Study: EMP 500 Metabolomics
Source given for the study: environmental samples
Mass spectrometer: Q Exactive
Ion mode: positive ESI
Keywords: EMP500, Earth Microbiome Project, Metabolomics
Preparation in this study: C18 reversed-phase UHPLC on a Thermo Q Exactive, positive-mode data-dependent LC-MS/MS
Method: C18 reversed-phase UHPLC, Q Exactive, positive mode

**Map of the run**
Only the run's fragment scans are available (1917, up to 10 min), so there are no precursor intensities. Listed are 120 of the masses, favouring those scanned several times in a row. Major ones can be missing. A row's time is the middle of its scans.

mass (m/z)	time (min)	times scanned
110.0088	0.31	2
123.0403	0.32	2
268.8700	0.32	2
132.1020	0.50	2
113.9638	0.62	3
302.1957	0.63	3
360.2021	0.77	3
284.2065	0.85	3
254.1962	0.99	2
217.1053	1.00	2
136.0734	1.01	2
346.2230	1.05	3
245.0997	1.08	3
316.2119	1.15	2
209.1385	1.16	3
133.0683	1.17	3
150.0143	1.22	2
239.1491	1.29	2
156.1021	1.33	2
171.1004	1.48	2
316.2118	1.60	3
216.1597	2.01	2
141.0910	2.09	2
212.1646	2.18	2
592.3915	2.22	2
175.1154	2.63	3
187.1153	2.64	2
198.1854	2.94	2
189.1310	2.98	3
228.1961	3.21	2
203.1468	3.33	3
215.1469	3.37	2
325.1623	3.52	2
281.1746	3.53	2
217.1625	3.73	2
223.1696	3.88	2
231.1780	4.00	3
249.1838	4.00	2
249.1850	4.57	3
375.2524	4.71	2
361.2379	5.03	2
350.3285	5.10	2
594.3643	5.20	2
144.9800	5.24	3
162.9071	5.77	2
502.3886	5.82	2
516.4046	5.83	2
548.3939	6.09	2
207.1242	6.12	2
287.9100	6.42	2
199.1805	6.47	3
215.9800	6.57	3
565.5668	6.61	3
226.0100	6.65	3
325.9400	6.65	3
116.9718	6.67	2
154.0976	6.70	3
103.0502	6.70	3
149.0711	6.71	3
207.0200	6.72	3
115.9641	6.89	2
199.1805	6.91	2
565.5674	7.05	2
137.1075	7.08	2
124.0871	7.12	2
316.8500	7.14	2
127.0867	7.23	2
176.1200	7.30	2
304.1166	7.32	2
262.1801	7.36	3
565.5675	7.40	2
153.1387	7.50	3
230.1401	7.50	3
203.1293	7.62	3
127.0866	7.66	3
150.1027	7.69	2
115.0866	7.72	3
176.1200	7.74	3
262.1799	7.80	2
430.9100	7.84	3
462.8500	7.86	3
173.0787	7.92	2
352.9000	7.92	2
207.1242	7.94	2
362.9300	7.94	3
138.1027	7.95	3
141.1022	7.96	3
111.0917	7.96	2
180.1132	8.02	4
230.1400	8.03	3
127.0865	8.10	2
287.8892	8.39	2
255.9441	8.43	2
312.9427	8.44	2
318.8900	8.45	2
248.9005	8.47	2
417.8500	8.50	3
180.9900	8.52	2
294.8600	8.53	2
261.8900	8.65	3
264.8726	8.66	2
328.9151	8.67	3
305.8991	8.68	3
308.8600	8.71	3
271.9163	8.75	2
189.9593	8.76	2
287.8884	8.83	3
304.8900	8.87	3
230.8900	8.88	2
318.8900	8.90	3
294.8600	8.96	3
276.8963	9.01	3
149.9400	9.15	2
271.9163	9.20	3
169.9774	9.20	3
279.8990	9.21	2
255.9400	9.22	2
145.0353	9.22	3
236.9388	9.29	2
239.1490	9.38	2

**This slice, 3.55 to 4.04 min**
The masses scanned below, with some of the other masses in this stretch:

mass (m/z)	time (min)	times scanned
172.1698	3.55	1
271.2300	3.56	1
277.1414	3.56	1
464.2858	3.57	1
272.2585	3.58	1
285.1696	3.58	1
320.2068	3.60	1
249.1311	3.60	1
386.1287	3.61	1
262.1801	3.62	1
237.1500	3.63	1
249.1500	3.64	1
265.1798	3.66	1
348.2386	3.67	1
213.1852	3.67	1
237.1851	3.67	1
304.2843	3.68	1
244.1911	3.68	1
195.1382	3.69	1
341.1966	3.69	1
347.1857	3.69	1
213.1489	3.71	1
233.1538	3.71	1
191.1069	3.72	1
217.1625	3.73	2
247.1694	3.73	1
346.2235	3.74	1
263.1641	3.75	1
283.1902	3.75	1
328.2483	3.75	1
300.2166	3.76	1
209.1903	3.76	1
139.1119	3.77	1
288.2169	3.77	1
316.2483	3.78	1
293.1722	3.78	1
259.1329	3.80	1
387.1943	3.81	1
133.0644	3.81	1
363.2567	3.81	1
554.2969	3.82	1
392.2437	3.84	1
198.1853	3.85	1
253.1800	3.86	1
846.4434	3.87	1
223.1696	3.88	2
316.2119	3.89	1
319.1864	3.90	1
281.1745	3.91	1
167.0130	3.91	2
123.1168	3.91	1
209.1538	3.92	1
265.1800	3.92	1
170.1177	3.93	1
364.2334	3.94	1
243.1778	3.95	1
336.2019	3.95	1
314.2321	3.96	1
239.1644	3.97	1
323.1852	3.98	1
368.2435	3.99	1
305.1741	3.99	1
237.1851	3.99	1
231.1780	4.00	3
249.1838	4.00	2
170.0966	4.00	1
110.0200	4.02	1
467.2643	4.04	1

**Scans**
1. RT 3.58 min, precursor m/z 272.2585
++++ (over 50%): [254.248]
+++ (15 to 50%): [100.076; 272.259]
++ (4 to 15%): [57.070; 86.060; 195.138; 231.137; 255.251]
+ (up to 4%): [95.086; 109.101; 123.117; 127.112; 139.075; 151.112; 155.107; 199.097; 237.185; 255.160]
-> Likely formula C16H33NO2 ([M+H]+, ion C16H34NO2+).
Peak assignments:
- m/z 272.259 precursor
- m/z 254.248 C16H32NO+ loss of H2O
- m/z 100.076 C5H10NO+
- m/z 86.060 C4H8NO+
- m/z 57.070 C4H9+
Structure candidates for C16H33NO2 [M+H]+, most likely first:
- 0.11 CCCCCCCCCCCCN1CCOC(O)C1 (in silico)
- 0.89 something else

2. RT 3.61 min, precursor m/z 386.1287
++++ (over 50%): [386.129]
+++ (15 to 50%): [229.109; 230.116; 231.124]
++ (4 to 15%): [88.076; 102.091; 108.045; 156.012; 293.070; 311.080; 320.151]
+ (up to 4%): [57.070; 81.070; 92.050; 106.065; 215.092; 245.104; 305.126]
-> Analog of Sulfapyrazole (Cc1cc(NS(=O)(=O)c2ccc(N)cc2)n(-c2ccccc2)n1); mass difference +57.0215, +C2H3NO. Likely C18H19N5O3S, observed as [M+H]+. The scaffold is a hypothesis.
Peak assignments:
- m/z 386.129 precursor
- m/z 293.070 C12H13N4O3S+ loss of C6H7N
- m/z 231.124 C12H15N4O+
- m/z 230.116 C12H14N4O+•
- m/z 229.109 C12H13N4O+
- m/z 215.092 C11H11N4O+
- m/z 156.012 C6H6NO2S+
- m/z 108.045 C6H6NO+
- m/z 106.065 C7H8N+
- m/z 92.050 C6H6N+

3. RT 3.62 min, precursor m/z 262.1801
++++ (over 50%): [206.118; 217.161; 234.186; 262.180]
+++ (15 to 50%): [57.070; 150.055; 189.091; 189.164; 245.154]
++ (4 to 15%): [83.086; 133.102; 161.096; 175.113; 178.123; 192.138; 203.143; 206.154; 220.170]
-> Likely formula C16H23NO2 ([M+H]+, ion C16H24NO2+).
Peak assignments:
- m/z 262.180 precursor
- m/z 245.154 C16H21O2+ loss of NH3
- m/z 234.186 C15H24NO+ loss of CO
- m/z 220.170 C14H22NO+ loss of C2H2O
- m/z 206.154 C13H20NO+ loss of C3H4O
- m/z 206.118 C12H16NO2+ loss of C4H8
- m/z 203.143 C14H19O+ loss of C2H5NO
- m/z 192.138 C12H18NO+ loss of C4H6O
- m/z 189.164 C14H21+ loss of C2H3NO2
- m/z 189.091 C12H13O2+ loss of C4H11N
- m/z 178.123 C11H16NO+ loss of C5H8O
- m/z 175.113 C12H15O+ loss of C4H9NO
- m/z 161.096 C11H13O+
- m/z 150.055 C8H8NO2+
- m/z 133.102 C10H13+
- m/z 83.086 C6H11+
- m/z 57.070 C4H9+
Structure candidates for C16H23NO2 [M+H]+, most likely first:
- 0.22 CC(C)(C)C1=CC(=CC(N)=O)C=C(C(C)(C)C)C1=O
- 0.78 something else

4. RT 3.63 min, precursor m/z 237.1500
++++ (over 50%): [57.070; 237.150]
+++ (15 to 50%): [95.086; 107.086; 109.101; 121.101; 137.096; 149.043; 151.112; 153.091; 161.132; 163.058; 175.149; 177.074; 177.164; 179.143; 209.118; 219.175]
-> Ion formula C14H21O3+; adduct and structure open.
Peak assignments:
- m/z 237.150 precursor
- m/z 209.118 C12H17O3+ loss of C2H4
- m/z 179.143 C12H19O+ loss of C2H2O2
- m/z 175.149 C13H19+ loss of CH2O3
- m/z 161.132 C12H17+ loss of C2H4O3
- m/z 153.091 C9H13O2+ loss of C5H8O
- m/z 151.112 C10H15O+ loss of C4H6O2
- m/z 137.096 C9H13O+
- m/z 121.101 C9H13+
- m/z 109.101 C8H13+
- m/z 107.086 C8H11+
- m/z 95.086 C7H11+
- m/z 57.070 C4H9+

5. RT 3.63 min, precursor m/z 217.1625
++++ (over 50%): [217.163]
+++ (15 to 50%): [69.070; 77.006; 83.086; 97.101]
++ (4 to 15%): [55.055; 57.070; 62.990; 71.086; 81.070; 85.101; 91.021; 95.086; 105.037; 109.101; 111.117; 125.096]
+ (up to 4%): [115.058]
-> Likely formula C12H24OS ([M+H]+, ion C12H25OS+).
Peak assignments:
- m/z 217.163 precursor
- m/z 125.096 C8H13O+
- m/z 115.058 C6H11S+
- m/z 111.117 C8H15+
- m/z 109.101 C8H13+
- m/z 105.037 C4H9OS+
- m/z 97.101 C7H13+
- m/z 95.086 C7H11+
- m/z 91.021 C3H7OS+
- m/z 85.101 C6H13+
- m/z 83.086 C6H11+
- m/z 81.070 C6H9+
- m/z 77.006 C2H5OS+
- m/z 71.086 C5H11+
- m/z 69.070 C5H9+
- m/z 62.990 CH3OS+
- m/z 57.070 C4H9+
- m/z 55.055 C4H7+
Structure candidates for C12H24OS [M+H]+, most likely first:
- 0.10 CCCCCCCCCCCC=S=O (in silico)
- 0.90 something else

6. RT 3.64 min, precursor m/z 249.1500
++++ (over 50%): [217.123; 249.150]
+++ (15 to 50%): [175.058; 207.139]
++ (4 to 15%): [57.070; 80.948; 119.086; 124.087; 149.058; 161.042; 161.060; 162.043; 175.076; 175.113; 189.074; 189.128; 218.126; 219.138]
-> Likely formula C15H20O3 ([M+H]+, ion C15H21O3+). A better scan would help confirm this.
Peak assignments:
- m/z 249.150 precursor
- m/z 219.138 C14H19O2+ loss of CH2O
- m/z 217.123 C14H17O2+ loss of CH4O
- m/z 207.139 C13H19O2+ loss of C2H2O
- m/z 189.128 C13H17O+ loss of C2H4O2
- m/z 175.113 C12H15O+ loss of C3H6O2
- m/z 175.076 C11H11O2+ loss of C4H10O
- m/z 161.060 C10H9O2+ loss of C5H12O
- m/z 119.086 C9H11+
- m/z 57.070 C4H9+

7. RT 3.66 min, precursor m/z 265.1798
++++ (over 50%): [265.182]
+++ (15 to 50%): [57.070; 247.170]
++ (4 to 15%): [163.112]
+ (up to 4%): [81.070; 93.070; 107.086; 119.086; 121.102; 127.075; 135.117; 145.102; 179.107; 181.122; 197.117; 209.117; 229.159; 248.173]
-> Ion formula C16H25O3+; adduct and structure open.
Peak assignments:
- m/z 265.182 precursor
- m/z 247.170 C16H23O2+ loss of H2O
- m/z 229.159 C16H21O+ loss of 2 H2O
- m/z 209.117 C12H17O3+ loss of C4H8
- m/z 197.117 C11H17O3+ loss of C5H8
- m/z 181.122 C11H17O2+ loss of C5H8O
- m/z 179.107 C11H15O2+ loss of C5H10O
- m/z 163.112 C11H15O+
- m/z 145.102 C11H13+
- m/z 135.117 C10H15+
- m/z 127.075 C7H11O2+
- m/z 119.086 C9H11+
- m/z 107.086 C8H11+
- m/z 93.070 C7H9+
- m/z 81.070 C6H9+
- m/z 57.070 C4H9+

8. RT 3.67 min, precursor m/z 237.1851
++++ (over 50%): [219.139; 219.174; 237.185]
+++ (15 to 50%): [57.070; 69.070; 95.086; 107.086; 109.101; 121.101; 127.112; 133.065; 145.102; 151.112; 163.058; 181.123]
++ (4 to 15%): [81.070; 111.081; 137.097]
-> Likely formula C15H24O2 ([M+H]+, ion C15H25O2+).
Peak assignments:
- m/z 237.185 precursor
- m/z 219.174 C15H23O+ loss of H2O
- m/z 181.123 C11H17O2+ loss of C4H8
- m/z 151.112 C10H15O+ loss of C5H10O
- m/z 137.097 C9H13O+
- m/z 127.112 C8H15O+
- m/z 121.101 C9H13+
- m/z 111.081 C7H11O+
- m/z 109.101 C8H13+
- m/z 107.086 C8H11+
- m/z 95.086 C7H11+
- m/z 81.070 C6H9+
- m/z 69.070 C5H9+
- m/z 57.070 C4H9+

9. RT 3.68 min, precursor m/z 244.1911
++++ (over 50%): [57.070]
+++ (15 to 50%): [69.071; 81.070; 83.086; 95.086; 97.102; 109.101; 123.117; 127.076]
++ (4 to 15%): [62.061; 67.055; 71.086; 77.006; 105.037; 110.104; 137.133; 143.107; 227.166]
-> Likely formula C13H22O3 ([M+NH4]+, ion C13H26NO3+).
Peak assignments:
- m/z 227.166 C13H23O3+ loss of NH3
- m/z 143.107 C8H15O2+
- m/z 137.133 C10H17+
- m/z 127.076 C7H11O2+
- m/z 123.117 C9H15+
- m/z 109.101 C8H13+
- m/z 97.102 C7H13+
- m/z 95.086 C7H11+
- m/z 83.086 C6H11+
- m/z 81.070 C6H9+
- m/z 71.086 C5H11+
- m/z 69.071 C5H9+
- m/z 67.055 C5H7+
- m/z 57.070 C4H9+

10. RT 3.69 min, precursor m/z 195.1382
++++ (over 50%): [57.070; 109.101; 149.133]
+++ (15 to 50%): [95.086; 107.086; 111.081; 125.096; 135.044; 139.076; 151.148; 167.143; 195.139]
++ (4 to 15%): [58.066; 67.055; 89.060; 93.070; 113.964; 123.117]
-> Ion formula C12H19O2+; adduct and structure open.
Peak assignments:
- m/z 195.139 precursor
- m/z 167.143 C11H19O+ loss of CO
- m/z 151.148 C11H19+ loss of CO2
- m/z 149.133 C11H17+ loss of CH2O2
- m/z 139.076 C8H11O2+ loss of C4H8
- m/z 125.096 C8H13O+ loss of C4H6O
- m/z 123.117 C9H15+ loss of C3H4O2
- m/z 111.081 C7H11O+ loss of C5H8O
- m/z 109.101 C8H13+ loss of C4H6O2
- m/z 107.086 C8H11+ loss of C4H8O2
- m/z 95.086 C7H11+
- m/z 93.070 C7H9+
- m/z 67.055 C5H7+
- m/z 57.070 C4H9+

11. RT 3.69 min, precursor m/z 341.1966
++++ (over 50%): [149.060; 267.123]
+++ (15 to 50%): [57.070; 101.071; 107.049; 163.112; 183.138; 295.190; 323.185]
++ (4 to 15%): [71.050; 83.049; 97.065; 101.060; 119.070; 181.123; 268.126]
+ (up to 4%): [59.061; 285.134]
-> Ion formula C18H29O6+; adduct and structure open. Class: Benzene and substituted derivatives.
Peak assignments:
- m/z 323.185 C18H27O5+ loss of H2O
- m/z 295.190 C17H27O4+ loss of CH2O2
- m/z 267.123 C14H19O5+ loss of C4H10O
- m/z 183.138 C11H19O2+
- m/z 181.123 C11H17O2+
- m/z 163.112 C11H15O+
- m/z 149.060 C9H9O2+
- m/z 119.070 C5H11O3+
- m/z 107.049 C7H7O+
- m/z 101.060 C5H9O2+
- m/z 97.065 C6H9O+
- m/z 83.049 C5H7O+
- m/z 71.050 C4H7O+
- m/z 57.070 C4H9+

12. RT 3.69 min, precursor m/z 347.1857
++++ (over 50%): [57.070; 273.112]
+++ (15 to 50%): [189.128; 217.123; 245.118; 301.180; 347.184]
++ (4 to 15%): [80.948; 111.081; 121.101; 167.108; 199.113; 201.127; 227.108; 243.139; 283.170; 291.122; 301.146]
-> Ion formula C20H27O5+; adduct and structure open.
Peak assignments:
- m/z 347.184 precursor
- m/z 301.180 C19H25O3+ loss of CH2O2
- m/z 291.122 C16H19O5+ loss of C4H8
- m/z 283.170 C19H23O2+ loss of CH2O2 + H2O
- m/z 273.112 C16H17O4+ loss of C4H10O
- m/z 245.118 C15H17O3+
- m/z 243.139 C16H19O2+
- m/z 227.108 C15H15O2+
- m/z 217.123 C14H17O2+
- m/z 201.127 C14H17O+
- m/z 199.113 C14H15O+
- m/z 189.128 C13H17O+
- m/z 167.108 C10H15O2+
- m/z 121.101 C9H13+
- m/z 111.081 C7H11O+
- m/z 57.070 C4H9+

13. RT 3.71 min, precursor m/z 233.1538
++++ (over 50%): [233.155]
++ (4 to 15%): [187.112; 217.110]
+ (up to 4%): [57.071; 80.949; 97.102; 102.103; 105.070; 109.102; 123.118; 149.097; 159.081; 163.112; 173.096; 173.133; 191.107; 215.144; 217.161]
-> Ion formula C15H21O2+; adduct and structure open.
Peak assignments:
- m/z 233.155 precursor
- m/z 215.144 C15H19O+ loss of H2O
- m/z 191.107 C12H15O2+ loss of C3H6
- m/z 187.112 C13H15O+ loss of C2H6O
- m/z 173.133 C13H17+ loss of C2H4O2
- m/z 173.096 C12H13O+ loss of C3H8O
- m/z 163.112 C11H15O+ loss of C4H6O
- m/z 159.081 C11H11O+ loss of C4H10O
- m/z 123.118 C9H15+
- m/z 109.102 C8H13+
- m/z 105.070 C8H9+
- m/z 97.102 C7H13+
- m/z 57.071 C4H9+

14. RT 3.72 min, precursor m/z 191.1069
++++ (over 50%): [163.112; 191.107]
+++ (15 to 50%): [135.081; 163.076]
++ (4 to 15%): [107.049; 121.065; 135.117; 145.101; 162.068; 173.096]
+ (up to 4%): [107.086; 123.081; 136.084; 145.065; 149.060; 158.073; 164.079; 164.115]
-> Ion formula C12H15O2+; adduct and structure open.
Peak assignments:
- m/z 191.107 precursor
- m/z 173.096 C12H13O+ loss of H2O
- m/z 163.112 C11H15O+ loss of CO
- m/z 163.076 C10H11O2+ loss of C2H4
- m/z 162.068 C10H10O2+•
- m/z 145.101 C11H13+ loss of CH2O2
- m/z 145.065 C10H9O+ loss of C2H6O
- m/z 135.117 C10H15+ loss of C2O2
- m/z 135.081 C9H11O+ loss of C3H4O
- m/z 123.081 C8H11O+ loss of C4H4O
- m/z 121.065 C8H9O+ loss of C4H6O
- m/z 107.086 C8H11+ loss of C4H4O2
- m/z 107.049 C7H7O+ loss of C5H8O

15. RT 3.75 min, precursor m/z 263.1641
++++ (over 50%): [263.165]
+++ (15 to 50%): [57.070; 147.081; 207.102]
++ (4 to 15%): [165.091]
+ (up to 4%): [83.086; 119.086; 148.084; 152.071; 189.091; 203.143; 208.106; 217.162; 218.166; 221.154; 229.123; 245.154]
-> Ion formula C16H23O3+; adduct and structure open.
Peak assignments:
- m/z 263.165 precursor
- m/z 229.123 C15H17O2+
- m/z 207.102 C12H15O3+ loss of C4H8
- m/z 203.143 C14H19O+ loss of C2H4O2
- m/z 189.091 C12H13O2+ loss of C4H10O
- m/z 165.091 C10H13O2+ loss of C6H10O
- m/z 147.081 C10H11O+
- m/z 119.086 C9H11+
- m/z 57.070 C4H9+

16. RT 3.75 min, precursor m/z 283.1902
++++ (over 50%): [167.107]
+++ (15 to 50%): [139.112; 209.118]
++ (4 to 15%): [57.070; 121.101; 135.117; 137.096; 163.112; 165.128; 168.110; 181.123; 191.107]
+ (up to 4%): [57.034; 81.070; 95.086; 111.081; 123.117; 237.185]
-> Ion formula C16H27O4+; adduct and structure open.
Peak assignments:
- m/z 209.118 C12H17O3+ loss of C4H10O
- m/z 181.123 C11H17O2+
- m/z 167.107 C10H15O2+
- m/z 165.128 C11H17O+
- m/z 163.112 C11H15O+
- m/z 139.112 C9H15O+
- m/z 137.096 C9H13O+
- m/z 135.117 C10H15+
- m/z 121.101 C9H13+
- m/z 57.070 C4H9+

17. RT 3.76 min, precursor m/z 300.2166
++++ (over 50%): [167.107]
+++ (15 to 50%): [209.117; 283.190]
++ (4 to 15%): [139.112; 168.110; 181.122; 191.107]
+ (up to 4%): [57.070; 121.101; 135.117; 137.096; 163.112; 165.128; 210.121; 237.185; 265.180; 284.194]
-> Likely formula C16H26O4 ([M+NH4]+, ion C16H30NO4+).
Peak assignments:
- m/z 283.190 C16H27O4+ loss of NH3
- m/z 181.122 C11H17O2+
- m/z 167.107 C10H15O2+
- m/z 139.112 C9H15O+

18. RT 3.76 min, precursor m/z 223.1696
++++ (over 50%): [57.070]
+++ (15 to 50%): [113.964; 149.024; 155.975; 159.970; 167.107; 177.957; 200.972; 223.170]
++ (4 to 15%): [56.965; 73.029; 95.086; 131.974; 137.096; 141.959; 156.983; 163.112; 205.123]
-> Likely formula C14H22O2 ([M+H]+, ion C14H23O2+).

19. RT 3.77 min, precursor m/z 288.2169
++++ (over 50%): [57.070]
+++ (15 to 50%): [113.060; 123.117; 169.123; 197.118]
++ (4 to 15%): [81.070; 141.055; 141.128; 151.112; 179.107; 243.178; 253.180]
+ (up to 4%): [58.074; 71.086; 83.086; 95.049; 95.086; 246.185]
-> Likely formula C15H26O4 ([M+NH4]+, ion C15H30NO4+).
Peak assignments:
- m/z 253.180 C15H25O3+ loss of H2O + NH3
- m/z 169.123 C10H17O2+
- m/z 151.112 C10H15O+
- m/z 141.128 C9H17O+
- m/z 141.055 C7H9O3+
- m/z 123.117 C9H15+
- m/z 113.060 C6H9O2+
- m/z 81.070 C6H9+
- m/z 57.070 C4H9+

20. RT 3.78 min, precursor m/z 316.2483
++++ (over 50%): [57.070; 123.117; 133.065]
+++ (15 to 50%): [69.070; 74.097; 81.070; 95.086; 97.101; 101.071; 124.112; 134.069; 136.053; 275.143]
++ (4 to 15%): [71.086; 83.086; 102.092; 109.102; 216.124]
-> Ion formula C17H34NO4+; adduct and structure open.
Peak assignments:
- m/z 216.124 C10H18NO4+
- m/z 136.053 C8H8O2+•
- m/z 133.065 C9H9O+
- m/z 123.117 C9H15+
- m/z 109.102 C8H13+
- m/z 97.101 C7H13+
- m/z 95.086 C7H11+
- m/z 83.086 C6H11+
- m/z 81.070 C6H9+
- m/z 71.086 C5H11+
- m/z 69.070 C5H9+
- m/z 57.070 C4H9+

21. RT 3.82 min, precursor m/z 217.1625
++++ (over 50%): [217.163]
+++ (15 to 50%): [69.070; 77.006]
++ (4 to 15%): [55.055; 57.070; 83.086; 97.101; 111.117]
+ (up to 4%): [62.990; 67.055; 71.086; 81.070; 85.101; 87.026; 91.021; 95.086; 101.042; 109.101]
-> Likely formula C12H24OS ([M+H]+, ion C12H25OS+).
Peak assignments:
- m/z 217.163 precursor
- m/z 111.117 C8H15+
- m/z 109.101 C8H13+
- m/z 101.042 C5H9S+
- m/z 97.101 C7H13+
- m/z 95.086 C7H11+
- m/z 91.021 C3H7OS+
- m/z 87.026 C4H7S+
- m/z 85.101 C6H13+
- m/z 83.086 C6H11+
- m/z 81.070 C6H9+
- m/z 77.006 C2H5OS+
- m/z 71.086 C5H11+
- m/z 69.070 C5H9+
- m/z 67.055 C5H7+
- m/z 62.990 CH3OS+
- m/z 57.070 C4H9+
- m/z 55.055 C4H7+
Structure candidates for C12H24OS [M+H]+, most likely first:
- 0.10 CCCCCCCCCCCC=S=O (in silico)
- 0.90 something else

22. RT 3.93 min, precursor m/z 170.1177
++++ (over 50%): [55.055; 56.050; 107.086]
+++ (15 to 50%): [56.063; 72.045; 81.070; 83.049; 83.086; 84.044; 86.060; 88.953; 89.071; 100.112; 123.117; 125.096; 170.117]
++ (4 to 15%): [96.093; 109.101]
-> Likely formula C9H15NO2 ([M+H]+, ion C9H16NO2+).
Peak assignments:
- m/z 170.117 precursor
- m/z 125.096 C8H13O+ loss of CH3NO
- m/z 109.101 C8H13+ loss of CH3NO2
- m/z 107.086 C8H11+ loss of CH5NO2
- m/z 100.112 C6H14N+ loss of C3H2O2
- m/z 86.060 C4H8NO+ loss of C5H8O
- m/z 84.044 C4H6NO+ loss of C5H10O
- m/z 83.086 C6H11+ loss of C3H5NO2
- m/z 83.049 C5H7O+ loss of C4H9NO
- m/z 81.070 C6H9+ loss of C3H7NO2
- m/z 72.045 C3H6NO+ loss of C6H10O
- m/z 56.050 C3H6N+
- m/z 55.055 C4H7+
Structure candidates for C9H15NO2 [M+H]+, most likely first:
- 0.11 CC(C)=CCCC(C)=C[N+](=O)[O-] (in silico)
- 0.89 something else

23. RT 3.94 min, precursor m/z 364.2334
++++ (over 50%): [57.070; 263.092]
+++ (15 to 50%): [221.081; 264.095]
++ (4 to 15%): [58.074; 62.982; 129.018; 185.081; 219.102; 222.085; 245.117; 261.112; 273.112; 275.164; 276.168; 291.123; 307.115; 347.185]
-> Ion formula probably C17H34NO7+. A better scan would help confirm this. Some main peaks are unassigned, so the spectrum may be mixed.

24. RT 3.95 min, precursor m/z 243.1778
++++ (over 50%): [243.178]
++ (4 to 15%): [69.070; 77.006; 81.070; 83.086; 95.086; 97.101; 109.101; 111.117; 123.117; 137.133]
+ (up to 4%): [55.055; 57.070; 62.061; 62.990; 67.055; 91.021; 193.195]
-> Likely formula C14H26OS ([M+H]+, ion C14H27OS+). A better scan would help confirm this.
Peak assignments:
- m/z 243.178 precursor
- m/z 193.195 C14H25+ loss of H2OS
- m/z 137.133 C10H17+
- m/z 123.117 C9H15+
- m/z 111.117 C8H15+
- m/z 109.101 C8H13+
- m/z 97.101 C7H13+
- m/z 95.086 C7H11+
- m/z 91.021 C3H7OS+
- m/z 83.086 C6H11+
- m/z 81.070 C6H9+
- m/z 77.006 C2H5OS+
- m/z 69.070 C5H9+
- m/z 67.055 C5H7+
- m/z 62.990 CH3OS+
- m/z 57.070 C4H9+
- m/z 55.055 C4H7+

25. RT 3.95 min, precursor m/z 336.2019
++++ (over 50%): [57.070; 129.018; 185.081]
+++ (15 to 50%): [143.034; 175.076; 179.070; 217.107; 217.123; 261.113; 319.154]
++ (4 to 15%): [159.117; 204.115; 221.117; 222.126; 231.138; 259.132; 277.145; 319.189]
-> Ion formula probably C15H30NO7+.
Peak assignments:
- m/z 221.117 C13H17O3+
- m/z 217.123 C14H17O2+
- m/z 217.107 C10H17O5+
- m/z 179.070 C10H11O3+
- m/z 175.076 C11H11O2+
- m/z 159.117 C12H15+
- m/z 143.034 C6H7O4+
- m/z 129.018 C5H5O4+
- m/z 57.070 C4H9+

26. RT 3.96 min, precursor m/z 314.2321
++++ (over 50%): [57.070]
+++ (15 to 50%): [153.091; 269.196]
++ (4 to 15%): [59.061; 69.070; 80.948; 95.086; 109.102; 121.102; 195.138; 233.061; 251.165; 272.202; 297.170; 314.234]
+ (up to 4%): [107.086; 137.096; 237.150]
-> Likely formula C17H28O4 ([M+NH4]+, ion C17H32NO4+).
Peak assignments:
- m/z 314.234 precursor
- m/z 251.165 C15H23O3+
- m/z 195.138 C12H19O2+
- m/z 153.091 C9H13O2+
- m/z 121.102 C9H13+
- m/z 109.102 C8H13+
- m/z 95.086 C7H11+
- m/z 69.070 C5H9+
- m/z 57.070 C4H9+

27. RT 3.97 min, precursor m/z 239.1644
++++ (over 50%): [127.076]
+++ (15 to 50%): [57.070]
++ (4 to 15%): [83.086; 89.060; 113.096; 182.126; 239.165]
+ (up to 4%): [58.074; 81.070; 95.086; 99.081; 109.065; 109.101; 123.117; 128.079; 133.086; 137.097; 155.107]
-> Likely formula C14H22O3 ([M+H]+, ion C14H23O3+).
Peak assignments:
- m/z 239.165 precursor
- m/z 127.076 C7H11O2+
- m/z 113.096 C7H13O+
- m/z 83.086 C6H11+
- m/z 57.070 C4H9+

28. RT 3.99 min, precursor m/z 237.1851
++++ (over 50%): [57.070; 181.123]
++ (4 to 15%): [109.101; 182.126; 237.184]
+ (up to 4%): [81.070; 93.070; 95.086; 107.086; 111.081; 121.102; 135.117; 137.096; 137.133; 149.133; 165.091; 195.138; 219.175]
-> Likely formula C15H24O2 ([M+H]+, ion C15H25O2+).
Peak assignments:
- m/z 237.184 precursor
- m/z 181.123 C11H17O2+ loss of C4H8
- m/z 109.101 C8H13+
- m/z 57.070 C4H9+
Structure candidates for C15H24O2 [M+H]+, most likely first:
- 0.07 2,6-di-tert-butyl-4-methoxyphenol, COc1cc(C(C)(C)C)c(O)c(C(C)(C)C)c1
- 0.04 BHT-OH, CC1(O)C=C(C(C)(C)C)C(=O)C(C(C)(C)C)=C1
- 0.89 something else

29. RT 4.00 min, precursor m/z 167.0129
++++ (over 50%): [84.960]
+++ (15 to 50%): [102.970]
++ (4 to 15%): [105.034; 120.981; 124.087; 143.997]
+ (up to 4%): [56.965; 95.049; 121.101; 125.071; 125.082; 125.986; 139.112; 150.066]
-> Reads as calcium adduct ion (CaC5H7N2O2+).

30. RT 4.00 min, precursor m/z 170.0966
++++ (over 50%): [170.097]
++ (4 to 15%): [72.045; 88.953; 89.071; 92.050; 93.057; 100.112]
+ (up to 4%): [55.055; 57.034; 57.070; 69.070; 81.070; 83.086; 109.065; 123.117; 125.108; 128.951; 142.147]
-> Ion formula C12H12N+; adduct and structure open.

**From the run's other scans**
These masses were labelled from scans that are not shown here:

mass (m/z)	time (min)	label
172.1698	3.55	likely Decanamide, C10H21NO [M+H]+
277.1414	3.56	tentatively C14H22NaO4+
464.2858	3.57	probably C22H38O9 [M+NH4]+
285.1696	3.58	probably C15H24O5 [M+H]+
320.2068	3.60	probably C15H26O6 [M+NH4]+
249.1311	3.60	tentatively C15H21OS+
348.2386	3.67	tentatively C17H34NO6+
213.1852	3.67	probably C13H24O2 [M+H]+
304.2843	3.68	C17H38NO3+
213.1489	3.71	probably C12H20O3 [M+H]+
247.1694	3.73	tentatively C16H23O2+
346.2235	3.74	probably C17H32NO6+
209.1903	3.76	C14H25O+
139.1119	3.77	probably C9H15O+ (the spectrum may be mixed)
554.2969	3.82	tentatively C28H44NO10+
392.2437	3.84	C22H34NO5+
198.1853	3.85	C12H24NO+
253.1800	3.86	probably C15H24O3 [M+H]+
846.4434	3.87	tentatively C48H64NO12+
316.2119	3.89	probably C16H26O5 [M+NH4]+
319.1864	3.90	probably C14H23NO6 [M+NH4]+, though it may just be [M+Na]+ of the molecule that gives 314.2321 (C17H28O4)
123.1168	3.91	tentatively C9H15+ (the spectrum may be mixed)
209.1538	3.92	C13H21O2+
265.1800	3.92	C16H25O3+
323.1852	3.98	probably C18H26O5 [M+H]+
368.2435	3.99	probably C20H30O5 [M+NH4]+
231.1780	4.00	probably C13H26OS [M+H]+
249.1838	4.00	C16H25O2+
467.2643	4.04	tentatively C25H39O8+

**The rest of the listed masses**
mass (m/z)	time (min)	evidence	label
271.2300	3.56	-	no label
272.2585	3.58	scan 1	probably C16H33NO2 [M+H]+
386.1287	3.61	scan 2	probably C18H19N5O3S [M+H]+
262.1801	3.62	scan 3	probably C16H23NO2 [M+H]+
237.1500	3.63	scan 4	C14H21O3+
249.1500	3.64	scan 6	probably C15H20O3 [M+H]+
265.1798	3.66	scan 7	C16H25O3+
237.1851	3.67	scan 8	probably C15H24O2 [M+H]+
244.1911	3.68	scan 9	probably C13H22O3 [M+NH4]+
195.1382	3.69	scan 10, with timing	probably [M+H-H2O]+ of the molecule that gives 213.1489 (C12H20O3)
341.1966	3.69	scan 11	C18H29O6+
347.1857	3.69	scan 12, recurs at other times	C20H27O5+ (perhaps background, or a peak's tail)
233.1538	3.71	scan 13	C15H21O2+
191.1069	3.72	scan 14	C12H15O2+
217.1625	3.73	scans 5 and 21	probably C12H24OS [M+H]+
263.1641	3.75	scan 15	C16H23O3+
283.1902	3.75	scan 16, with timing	probably [M+H]+ of the molecule that gives 300.2166 (C16H26O4)
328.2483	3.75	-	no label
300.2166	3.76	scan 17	probably C16H26O4 [M+NH4]+
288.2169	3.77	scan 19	probably C15H26O4 [M+NH4]+
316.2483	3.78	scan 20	C17H34NO4+
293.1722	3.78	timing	probably [M+Na]+ of the molecule that gives 288.2169 (C15H26O4)
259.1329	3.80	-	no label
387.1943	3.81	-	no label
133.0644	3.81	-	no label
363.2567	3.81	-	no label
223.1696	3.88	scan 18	probably C14H22O2 [M+H]+
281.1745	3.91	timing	probably [M+H-H2O]+ of the molecule that gives 316.2119 (C16H26O5)
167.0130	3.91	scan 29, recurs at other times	probably a calcium adduct ion (perhaps background, or a peak's tail)
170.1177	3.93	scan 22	probably C9H15NO2 [M+H]+
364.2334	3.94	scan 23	tentatively C17H34NO7+ (the spectrum may be mixed)
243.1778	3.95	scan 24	probably C14H26OS [M+H]+
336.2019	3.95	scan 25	tentatively C15H30NO7+
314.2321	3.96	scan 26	probably C17H28O4 [M+NH4]+
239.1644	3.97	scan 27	probably C14H22O3 [M+H]+
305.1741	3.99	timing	probably [M+H-H2O]+ of the molecule that gives 323.1852 (C18H26O5)
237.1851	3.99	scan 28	probably C15H24O2 [M+H]+
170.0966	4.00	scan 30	probably C12H12N+
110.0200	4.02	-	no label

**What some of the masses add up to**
- At 3.71 min, 2 masses probably come from one molecule, C12H20O3: 213.1489 [M+H]+ and 195.1382 [M+H-H2O]+.
- At 3.76 min, 2 masses probably come from one molecule, C16H26O4: 300.2166 [M+NH4]+ and 283.1902 [M+H]+.
- At 3.77 min, 2 masses probably come from one molecule, C15H26O4: 288.2169 [M+NH4]+ and 293.1722 [M+Na]+.
- At 3.89 min, 2 masses probably come from one molecule, C16H26O5: 316.2119 [M+NH4]+ and 281.1745 [M+H-H2O]+.
- At 3.98 min, 2 masses probably come from one molecule, C18H26O5: 323.1852 [M+H]+ and 305.1741 [M+H-H2O]+.